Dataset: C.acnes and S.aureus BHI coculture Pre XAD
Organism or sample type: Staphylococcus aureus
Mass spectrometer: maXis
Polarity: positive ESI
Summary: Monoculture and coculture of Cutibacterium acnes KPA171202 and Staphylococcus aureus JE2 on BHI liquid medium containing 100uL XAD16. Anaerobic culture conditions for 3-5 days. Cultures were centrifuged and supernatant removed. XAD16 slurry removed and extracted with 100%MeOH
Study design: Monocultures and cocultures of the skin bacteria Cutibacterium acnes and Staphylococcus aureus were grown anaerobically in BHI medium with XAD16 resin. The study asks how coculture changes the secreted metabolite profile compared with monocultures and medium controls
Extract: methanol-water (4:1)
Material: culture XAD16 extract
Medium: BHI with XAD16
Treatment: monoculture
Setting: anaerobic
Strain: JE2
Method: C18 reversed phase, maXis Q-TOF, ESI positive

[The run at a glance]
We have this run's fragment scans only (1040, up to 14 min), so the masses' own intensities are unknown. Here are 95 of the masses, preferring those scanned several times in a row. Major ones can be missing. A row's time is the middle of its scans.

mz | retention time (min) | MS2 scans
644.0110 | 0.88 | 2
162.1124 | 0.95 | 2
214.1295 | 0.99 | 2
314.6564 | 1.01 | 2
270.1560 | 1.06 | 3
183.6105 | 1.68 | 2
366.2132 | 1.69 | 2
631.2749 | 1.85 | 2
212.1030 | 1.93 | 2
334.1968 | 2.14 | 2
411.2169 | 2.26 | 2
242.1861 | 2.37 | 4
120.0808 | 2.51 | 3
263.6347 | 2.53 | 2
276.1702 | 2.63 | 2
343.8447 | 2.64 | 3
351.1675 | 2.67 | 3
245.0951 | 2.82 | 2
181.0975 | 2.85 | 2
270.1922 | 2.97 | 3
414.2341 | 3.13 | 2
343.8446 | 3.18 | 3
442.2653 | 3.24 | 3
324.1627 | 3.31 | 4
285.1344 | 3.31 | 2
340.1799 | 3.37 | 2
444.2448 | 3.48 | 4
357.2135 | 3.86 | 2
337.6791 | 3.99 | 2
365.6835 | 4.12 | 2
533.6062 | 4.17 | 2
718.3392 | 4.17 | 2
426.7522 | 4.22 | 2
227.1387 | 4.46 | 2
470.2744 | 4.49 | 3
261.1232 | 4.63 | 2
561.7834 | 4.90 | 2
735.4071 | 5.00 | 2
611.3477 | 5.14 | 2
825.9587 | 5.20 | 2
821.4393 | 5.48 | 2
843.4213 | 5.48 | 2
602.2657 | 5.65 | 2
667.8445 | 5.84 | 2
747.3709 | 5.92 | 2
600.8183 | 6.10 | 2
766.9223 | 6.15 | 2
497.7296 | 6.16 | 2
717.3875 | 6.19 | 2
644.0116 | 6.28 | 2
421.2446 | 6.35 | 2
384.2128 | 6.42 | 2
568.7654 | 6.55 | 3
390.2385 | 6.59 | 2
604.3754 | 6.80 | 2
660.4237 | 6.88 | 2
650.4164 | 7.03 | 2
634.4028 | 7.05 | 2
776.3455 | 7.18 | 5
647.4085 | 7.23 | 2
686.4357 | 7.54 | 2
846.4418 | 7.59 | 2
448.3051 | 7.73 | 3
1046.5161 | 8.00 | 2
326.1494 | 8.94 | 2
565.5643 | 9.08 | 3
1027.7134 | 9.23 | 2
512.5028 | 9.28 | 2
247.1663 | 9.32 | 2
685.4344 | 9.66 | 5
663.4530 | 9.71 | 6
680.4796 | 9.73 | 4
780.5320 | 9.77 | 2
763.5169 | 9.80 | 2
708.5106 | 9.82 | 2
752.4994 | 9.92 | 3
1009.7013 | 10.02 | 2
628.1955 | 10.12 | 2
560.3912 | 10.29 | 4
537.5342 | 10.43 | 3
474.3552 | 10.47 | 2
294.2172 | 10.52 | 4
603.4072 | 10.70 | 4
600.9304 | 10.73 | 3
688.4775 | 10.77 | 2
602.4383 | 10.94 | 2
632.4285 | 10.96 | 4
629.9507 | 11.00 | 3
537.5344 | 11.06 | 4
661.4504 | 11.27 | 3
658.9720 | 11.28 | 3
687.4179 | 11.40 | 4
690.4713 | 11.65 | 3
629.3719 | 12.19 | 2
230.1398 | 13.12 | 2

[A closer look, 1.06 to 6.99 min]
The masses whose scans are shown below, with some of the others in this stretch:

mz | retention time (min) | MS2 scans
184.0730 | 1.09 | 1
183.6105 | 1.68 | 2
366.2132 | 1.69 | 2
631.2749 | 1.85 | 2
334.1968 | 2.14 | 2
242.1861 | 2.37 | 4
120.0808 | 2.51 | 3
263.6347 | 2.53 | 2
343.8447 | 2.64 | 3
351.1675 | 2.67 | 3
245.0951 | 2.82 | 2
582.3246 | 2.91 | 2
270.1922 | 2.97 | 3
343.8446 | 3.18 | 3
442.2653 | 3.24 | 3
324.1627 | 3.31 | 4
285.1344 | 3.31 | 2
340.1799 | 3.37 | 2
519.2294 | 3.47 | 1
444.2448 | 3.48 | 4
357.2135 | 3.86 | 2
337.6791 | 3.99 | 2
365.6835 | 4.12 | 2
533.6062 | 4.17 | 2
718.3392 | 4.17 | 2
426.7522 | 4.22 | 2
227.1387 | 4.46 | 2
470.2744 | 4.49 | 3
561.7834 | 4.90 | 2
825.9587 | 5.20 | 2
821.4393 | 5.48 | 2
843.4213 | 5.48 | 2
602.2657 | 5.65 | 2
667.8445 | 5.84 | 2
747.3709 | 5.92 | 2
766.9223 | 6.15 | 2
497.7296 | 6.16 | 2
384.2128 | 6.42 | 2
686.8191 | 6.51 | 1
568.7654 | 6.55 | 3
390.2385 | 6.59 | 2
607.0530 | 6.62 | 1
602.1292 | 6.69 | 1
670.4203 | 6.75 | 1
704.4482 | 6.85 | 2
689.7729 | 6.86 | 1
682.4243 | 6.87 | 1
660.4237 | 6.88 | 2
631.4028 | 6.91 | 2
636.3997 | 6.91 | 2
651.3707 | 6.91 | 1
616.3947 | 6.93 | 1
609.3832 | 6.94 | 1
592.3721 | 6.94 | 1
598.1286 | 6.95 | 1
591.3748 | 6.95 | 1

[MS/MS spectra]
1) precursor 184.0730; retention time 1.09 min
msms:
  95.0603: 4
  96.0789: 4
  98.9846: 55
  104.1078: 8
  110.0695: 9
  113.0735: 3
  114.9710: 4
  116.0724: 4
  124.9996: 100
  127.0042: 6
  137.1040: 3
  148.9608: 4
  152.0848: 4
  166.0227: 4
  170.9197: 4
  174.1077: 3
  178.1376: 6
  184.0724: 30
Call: Losses from the precursor: C3H9N to 124.9996. Best ion formula, uncertain: C5H15NO4P+. May be an in-source fragment.

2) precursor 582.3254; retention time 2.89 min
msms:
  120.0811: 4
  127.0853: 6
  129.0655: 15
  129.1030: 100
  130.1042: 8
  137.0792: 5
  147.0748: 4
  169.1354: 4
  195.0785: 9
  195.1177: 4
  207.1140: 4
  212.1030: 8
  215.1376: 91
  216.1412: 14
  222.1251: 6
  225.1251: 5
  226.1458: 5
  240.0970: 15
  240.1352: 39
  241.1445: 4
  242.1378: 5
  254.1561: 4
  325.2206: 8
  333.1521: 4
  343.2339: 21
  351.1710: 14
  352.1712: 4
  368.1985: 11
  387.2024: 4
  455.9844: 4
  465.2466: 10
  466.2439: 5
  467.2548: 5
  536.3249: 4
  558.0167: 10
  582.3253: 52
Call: C26H44N7O8+; most likely C26H43N7O8 as [M+H]+. No structure assigned. Likely class: Polypeptides.
Possible structures for C26H43N7O8 [M+H]+ (probability):
  CC(C)C(NC(=O)C1CCCN1C(=O)C(CCCCN)NC(=O)C(CCC(N)=O)NC(=O)C1CCC(=O)N1)C(=O)O (in silico): 0.17
  none of these: 0.83

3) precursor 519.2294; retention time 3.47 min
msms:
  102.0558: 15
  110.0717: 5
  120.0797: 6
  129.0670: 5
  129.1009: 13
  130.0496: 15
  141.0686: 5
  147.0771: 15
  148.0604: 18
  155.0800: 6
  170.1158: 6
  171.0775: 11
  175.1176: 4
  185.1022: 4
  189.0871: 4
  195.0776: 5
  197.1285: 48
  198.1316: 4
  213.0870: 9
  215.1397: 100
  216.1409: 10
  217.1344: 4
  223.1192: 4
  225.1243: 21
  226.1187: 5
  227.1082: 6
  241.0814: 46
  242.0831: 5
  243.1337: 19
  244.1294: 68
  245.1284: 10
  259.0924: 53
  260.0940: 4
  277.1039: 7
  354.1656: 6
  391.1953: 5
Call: C21H35N4O11+; most likely C21H34N4O11 as [M+H]+. No structure assigned. Likely class: Polypeptides.
Possible structures for C21H34N4O11 [M+H]+ (probability):
  CC(C)CC(NC(=O)C(N)CCC(=O)O)C(=O)NC(CCC(=O)O)C(=O)NC(CCC(=O)O)C(=O)O (in silico): 0.10
  CCC(C)C(NC(=O)C(N)CCC(=O)O)C(=O)NC(CCC(=O)O)C(=O)NC(CCC(=O)O)C(=O)O (in silico): 0.03
  none of these: 0.87

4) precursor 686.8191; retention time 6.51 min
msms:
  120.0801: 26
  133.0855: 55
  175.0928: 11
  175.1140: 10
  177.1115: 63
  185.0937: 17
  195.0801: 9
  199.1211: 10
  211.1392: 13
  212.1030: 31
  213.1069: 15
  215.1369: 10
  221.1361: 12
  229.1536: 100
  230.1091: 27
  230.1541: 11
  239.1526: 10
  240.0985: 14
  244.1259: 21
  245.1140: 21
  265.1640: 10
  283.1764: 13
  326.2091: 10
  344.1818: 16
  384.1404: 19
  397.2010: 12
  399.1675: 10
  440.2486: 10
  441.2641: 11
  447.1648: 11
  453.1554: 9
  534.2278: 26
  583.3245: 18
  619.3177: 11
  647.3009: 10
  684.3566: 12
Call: By mass alone: 133.0855 C6H13O3+, 120.0801 C8H10N+. No confident formula. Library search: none.

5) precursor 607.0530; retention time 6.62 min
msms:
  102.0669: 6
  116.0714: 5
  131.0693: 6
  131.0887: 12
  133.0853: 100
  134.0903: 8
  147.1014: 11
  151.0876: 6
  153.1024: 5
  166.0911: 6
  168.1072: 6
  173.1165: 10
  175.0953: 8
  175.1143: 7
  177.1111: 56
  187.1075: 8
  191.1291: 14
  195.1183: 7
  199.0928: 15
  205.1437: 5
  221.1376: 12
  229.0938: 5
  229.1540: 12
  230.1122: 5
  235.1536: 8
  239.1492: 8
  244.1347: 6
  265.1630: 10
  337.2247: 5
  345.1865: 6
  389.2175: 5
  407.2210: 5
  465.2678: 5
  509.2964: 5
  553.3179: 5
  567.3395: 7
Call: By mass alone: 173.1165 C9H17O3+, 147.1014 C7H15O3+, 133.0853 C6H13O3+. No confident formula. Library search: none.

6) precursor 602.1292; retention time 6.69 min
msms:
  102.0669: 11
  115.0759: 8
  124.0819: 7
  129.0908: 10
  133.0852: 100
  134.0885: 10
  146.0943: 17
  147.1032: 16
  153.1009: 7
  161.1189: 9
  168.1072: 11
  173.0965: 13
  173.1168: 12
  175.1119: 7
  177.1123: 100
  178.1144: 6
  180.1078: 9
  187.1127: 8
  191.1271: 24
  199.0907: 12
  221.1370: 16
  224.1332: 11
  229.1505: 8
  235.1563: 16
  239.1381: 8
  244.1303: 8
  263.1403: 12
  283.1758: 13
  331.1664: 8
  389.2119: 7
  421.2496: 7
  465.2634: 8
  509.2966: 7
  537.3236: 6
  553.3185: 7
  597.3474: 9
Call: By mass alone: 173.1168 C9H17O3+, 133.0852 C6H13O3+, 129.0908 C7H13O2+. No confident formula. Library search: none.

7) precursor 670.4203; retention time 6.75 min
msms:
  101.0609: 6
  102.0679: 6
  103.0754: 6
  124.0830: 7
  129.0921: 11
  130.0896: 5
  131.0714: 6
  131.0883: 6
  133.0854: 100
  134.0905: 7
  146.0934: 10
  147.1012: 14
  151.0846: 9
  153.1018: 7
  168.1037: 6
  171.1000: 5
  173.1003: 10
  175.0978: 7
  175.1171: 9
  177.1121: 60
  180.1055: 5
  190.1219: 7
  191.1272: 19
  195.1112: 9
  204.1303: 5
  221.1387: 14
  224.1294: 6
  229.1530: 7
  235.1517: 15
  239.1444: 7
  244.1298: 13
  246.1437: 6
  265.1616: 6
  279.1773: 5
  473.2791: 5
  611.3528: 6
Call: By mass alone: 153.1018 C8H13N2O+, 147.1012 C7H15O3+, 133.0854 C6H13O3+, 103.0754 C5H11O2+. No confident formula. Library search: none.

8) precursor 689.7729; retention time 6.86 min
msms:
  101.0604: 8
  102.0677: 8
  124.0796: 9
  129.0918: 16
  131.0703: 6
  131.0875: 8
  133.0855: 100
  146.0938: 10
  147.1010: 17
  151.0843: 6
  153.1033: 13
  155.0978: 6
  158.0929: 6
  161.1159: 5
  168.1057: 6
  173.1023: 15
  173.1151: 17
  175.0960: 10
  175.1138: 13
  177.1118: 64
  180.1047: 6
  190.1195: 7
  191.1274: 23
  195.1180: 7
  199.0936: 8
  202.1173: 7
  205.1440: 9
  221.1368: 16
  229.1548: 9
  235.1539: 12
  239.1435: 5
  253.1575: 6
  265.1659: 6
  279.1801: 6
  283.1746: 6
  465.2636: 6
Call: By mass alone: 147.1010 C7H15O3+, 133.0855 C6H13O3+, 131.0703 C6H11O3+. No confident formula. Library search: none.

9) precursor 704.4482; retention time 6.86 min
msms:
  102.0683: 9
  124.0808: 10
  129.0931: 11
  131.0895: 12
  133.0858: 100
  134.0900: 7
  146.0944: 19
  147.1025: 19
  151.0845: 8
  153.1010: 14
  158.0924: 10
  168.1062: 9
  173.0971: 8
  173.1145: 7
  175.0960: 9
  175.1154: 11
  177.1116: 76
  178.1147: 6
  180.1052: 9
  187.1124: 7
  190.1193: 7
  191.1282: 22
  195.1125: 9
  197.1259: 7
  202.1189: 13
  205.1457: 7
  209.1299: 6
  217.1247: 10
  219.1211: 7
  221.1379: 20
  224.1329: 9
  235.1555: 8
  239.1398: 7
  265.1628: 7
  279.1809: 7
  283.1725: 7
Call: By mass alone: 158.0924 C6H12N3O2+, 133.0858 C6H13O3+. No confident formula. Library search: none.

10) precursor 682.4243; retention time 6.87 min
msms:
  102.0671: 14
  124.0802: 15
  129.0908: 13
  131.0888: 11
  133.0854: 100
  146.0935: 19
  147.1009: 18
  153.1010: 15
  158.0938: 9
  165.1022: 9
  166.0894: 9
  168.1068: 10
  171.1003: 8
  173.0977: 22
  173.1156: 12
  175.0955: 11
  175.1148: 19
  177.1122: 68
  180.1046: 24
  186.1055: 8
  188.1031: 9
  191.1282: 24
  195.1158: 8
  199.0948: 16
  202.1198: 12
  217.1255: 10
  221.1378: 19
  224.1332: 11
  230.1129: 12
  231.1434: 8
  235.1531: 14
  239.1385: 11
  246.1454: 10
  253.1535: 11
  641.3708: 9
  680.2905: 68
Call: By mass alone: 165.1022 C9H13N2O+, 147.1009 C7H15O3+, 133.0854 C6H13O3+, 129.0908 C7H13O2+. No confident formula. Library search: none.

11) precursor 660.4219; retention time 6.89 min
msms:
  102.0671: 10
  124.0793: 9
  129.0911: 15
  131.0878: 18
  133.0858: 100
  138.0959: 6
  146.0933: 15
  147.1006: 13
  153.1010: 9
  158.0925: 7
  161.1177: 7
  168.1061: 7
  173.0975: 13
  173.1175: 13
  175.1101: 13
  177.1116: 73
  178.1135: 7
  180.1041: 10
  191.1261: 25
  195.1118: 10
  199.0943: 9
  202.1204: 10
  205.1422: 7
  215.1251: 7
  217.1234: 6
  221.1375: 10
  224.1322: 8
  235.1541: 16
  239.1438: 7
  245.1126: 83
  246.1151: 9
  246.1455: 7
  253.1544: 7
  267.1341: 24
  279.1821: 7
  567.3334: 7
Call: By mass alone: 158.0925 C6H12N3O2+, 133.0858 C6H13O3+, 129.0911 C7H13O2+. No confident formula. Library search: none.

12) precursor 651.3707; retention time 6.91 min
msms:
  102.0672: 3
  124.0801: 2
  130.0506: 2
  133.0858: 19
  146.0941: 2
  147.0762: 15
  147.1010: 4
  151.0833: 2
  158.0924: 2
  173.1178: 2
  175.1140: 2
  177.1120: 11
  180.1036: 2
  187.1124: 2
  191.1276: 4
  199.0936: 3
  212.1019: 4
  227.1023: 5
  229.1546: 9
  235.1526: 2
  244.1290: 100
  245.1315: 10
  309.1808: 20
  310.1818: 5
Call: Best ion formula, uncertain: C31H51N6O9+. Another ion of the same compound would help confirm this.

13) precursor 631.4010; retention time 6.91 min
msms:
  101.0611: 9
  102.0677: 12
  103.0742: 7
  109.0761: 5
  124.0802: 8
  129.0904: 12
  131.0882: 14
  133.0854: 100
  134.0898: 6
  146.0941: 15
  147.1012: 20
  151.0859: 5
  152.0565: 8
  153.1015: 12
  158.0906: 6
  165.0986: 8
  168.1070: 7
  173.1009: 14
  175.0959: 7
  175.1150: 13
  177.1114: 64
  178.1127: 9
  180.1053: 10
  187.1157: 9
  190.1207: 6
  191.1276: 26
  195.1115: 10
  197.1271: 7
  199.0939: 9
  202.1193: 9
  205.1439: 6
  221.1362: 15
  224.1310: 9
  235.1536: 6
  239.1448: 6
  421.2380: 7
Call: By mass alone: 153.1015 C8H13N2O+, 147.1012 C7H15O3+, 133.0854 C6H13O3+, 129.0904 C7H13O2+, 109.0761 C6H9N2+. No confident formula. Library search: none.

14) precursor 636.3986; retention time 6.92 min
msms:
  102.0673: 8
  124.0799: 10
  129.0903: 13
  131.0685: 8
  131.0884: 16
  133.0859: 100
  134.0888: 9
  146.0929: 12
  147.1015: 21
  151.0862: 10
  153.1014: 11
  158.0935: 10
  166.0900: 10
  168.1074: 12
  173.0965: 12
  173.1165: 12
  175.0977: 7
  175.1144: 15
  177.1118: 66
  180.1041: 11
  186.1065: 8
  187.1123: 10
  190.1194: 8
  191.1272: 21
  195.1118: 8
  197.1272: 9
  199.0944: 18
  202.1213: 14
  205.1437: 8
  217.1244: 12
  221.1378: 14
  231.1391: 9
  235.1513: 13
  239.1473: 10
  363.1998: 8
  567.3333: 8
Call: By mass alone: 173.1165 C9H17O3+, 151.0862 C8H11N2O+, 147.1015 C7H15O3+, 133.0859 C6H13O3+, 129.0903 C7H13O2+. No confident formula. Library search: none.

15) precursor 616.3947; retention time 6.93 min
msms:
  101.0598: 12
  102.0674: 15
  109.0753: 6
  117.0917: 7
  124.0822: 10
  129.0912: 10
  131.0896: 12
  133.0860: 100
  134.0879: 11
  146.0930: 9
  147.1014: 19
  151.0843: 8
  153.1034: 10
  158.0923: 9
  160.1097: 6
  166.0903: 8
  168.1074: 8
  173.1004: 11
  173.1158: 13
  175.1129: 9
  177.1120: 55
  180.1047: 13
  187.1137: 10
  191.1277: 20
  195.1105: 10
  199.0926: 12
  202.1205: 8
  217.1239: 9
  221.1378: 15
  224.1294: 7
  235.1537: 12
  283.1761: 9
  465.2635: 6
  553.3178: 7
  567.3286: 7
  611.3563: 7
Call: By mass alone: 158.0923 C6H12N3O2+, 147.1014 C7H15O3+, 133.0860 C6H13O3+, 109.0753 C6H9N2+, 101.0598 C5H9O2+. No confident formula. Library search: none.

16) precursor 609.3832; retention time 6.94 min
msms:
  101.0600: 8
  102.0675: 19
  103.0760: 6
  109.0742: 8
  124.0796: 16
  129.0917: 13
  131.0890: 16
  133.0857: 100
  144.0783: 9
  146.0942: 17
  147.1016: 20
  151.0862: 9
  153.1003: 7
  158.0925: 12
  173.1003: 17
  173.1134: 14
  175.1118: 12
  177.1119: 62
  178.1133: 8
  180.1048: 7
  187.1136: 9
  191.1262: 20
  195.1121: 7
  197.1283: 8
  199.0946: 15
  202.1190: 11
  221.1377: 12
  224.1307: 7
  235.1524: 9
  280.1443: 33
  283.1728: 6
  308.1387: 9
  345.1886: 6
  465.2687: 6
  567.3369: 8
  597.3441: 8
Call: By mass alone: 151.0862 C8H11N2O+, 147.1016 C7H15O3+, 133.0857 C6H13O3+. No confident formula. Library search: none.

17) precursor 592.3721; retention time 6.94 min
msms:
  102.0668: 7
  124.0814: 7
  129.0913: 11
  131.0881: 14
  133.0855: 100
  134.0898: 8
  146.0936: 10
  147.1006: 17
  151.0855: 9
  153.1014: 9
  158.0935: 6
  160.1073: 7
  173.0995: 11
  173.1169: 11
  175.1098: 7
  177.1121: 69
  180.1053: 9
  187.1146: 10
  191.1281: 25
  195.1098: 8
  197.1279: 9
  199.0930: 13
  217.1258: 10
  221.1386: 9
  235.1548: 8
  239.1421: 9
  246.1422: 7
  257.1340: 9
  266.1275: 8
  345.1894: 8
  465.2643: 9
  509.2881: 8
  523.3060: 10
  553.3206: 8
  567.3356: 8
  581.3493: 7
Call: By mass alone: 173.1169 C9H17O3+, 160.1073 C6H14N3O2+, 153.1014 C8H13N2O+, 133.0855 C6H13O3+. No confident formula. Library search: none.

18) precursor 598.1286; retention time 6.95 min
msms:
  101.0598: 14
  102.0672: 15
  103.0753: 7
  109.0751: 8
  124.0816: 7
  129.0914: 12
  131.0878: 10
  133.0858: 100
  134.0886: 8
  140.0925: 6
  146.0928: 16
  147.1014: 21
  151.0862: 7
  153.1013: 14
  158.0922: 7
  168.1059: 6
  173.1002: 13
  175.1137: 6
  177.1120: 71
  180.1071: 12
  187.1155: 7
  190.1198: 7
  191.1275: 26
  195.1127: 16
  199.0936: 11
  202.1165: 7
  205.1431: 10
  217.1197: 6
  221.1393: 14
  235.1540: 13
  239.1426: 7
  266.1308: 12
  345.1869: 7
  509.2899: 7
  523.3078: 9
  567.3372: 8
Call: By mass alone: 151.0862 C8H11N2O+, 147.1014 C7H15O3+, 133.0858 C6H13O3+, 103.0753 C5H11O2+, 101.0598 C5H9O2+. No confident formula. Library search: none.

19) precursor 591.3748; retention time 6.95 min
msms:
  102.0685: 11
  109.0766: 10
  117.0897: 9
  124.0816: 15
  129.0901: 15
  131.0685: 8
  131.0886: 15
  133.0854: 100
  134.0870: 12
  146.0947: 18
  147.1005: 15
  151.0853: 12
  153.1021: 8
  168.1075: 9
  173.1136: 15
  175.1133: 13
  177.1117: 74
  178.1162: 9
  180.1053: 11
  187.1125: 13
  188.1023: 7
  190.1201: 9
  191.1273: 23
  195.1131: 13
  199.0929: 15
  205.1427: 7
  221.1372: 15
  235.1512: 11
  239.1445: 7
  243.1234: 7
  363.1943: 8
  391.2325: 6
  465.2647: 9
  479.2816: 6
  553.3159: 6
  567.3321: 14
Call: By mass alone: 153.1021 C8H13N2O+, 133.0854 C6H13O3+. No confident formula. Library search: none.

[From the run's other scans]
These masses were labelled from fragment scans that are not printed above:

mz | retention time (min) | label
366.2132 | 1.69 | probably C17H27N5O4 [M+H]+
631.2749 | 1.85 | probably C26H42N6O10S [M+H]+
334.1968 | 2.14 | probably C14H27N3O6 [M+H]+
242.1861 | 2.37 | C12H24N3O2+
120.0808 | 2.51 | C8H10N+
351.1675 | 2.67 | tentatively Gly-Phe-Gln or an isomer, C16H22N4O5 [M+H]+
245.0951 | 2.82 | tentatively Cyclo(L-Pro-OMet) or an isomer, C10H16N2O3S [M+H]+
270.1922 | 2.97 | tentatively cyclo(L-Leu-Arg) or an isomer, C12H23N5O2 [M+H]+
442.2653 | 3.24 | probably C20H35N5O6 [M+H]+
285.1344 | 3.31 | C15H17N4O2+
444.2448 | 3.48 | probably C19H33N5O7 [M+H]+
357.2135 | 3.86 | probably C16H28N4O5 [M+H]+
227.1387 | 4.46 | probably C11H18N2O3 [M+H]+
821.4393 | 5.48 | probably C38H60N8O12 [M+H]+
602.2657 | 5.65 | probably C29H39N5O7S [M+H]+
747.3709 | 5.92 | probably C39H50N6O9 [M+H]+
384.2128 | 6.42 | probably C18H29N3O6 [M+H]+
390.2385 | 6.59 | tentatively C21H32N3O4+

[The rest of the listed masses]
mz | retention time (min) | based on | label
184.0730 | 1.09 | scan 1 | tentatively C5H15NO4P+
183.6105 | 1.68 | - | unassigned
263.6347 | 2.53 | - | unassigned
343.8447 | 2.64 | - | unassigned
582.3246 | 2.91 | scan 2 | probably C26H43N7O8 [M+H]+
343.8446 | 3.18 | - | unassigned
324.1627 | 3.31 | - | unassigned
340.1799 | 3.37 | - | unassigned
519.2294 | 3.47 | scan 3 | probably C21H34N4O11 [M+H]+
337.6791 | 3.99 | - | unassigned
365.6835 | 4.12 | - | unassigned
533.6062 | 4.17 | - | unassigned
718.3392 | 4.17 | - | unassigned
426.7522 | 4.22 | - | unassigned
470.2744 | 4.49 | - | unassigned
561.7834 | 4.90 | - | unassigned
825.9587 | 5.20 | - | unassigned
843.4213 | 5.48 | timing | probably [M+Na]+ of the molecule that gives 821.4393 (C38H60N8O12)
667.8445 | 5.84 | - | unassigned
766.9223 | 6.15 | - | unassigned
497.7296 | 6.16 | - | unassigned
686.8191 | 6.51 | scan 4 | unassigned
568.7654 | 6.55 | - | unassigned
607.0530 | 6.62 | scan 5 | unassigned
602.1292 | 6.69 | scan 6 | unassigned
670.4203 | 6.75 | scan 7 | unassigned
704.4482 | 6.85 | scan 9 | unassigned
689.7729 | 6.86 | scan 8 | unassigned
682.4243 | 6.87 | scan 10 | unassigned
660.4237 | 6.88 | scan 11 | unassigned
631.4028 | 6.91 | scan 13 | unassigned
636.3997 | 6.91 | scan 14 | unassigned
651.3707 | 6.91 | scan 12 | tentatively C31H51N6O9+
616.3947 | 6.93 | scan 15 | unassigned
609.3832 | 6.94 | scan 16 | unassigned
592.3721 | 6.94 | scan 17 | unassigned
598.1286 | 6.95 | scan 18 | unassigned
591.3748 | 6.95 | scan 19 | unassigned

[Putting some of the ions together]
- At 5.48 min, 2 masses probably come from one molecule, C38H60N8O12: 821.4393 [M+H]+ and 843.4213 [M+Na]+.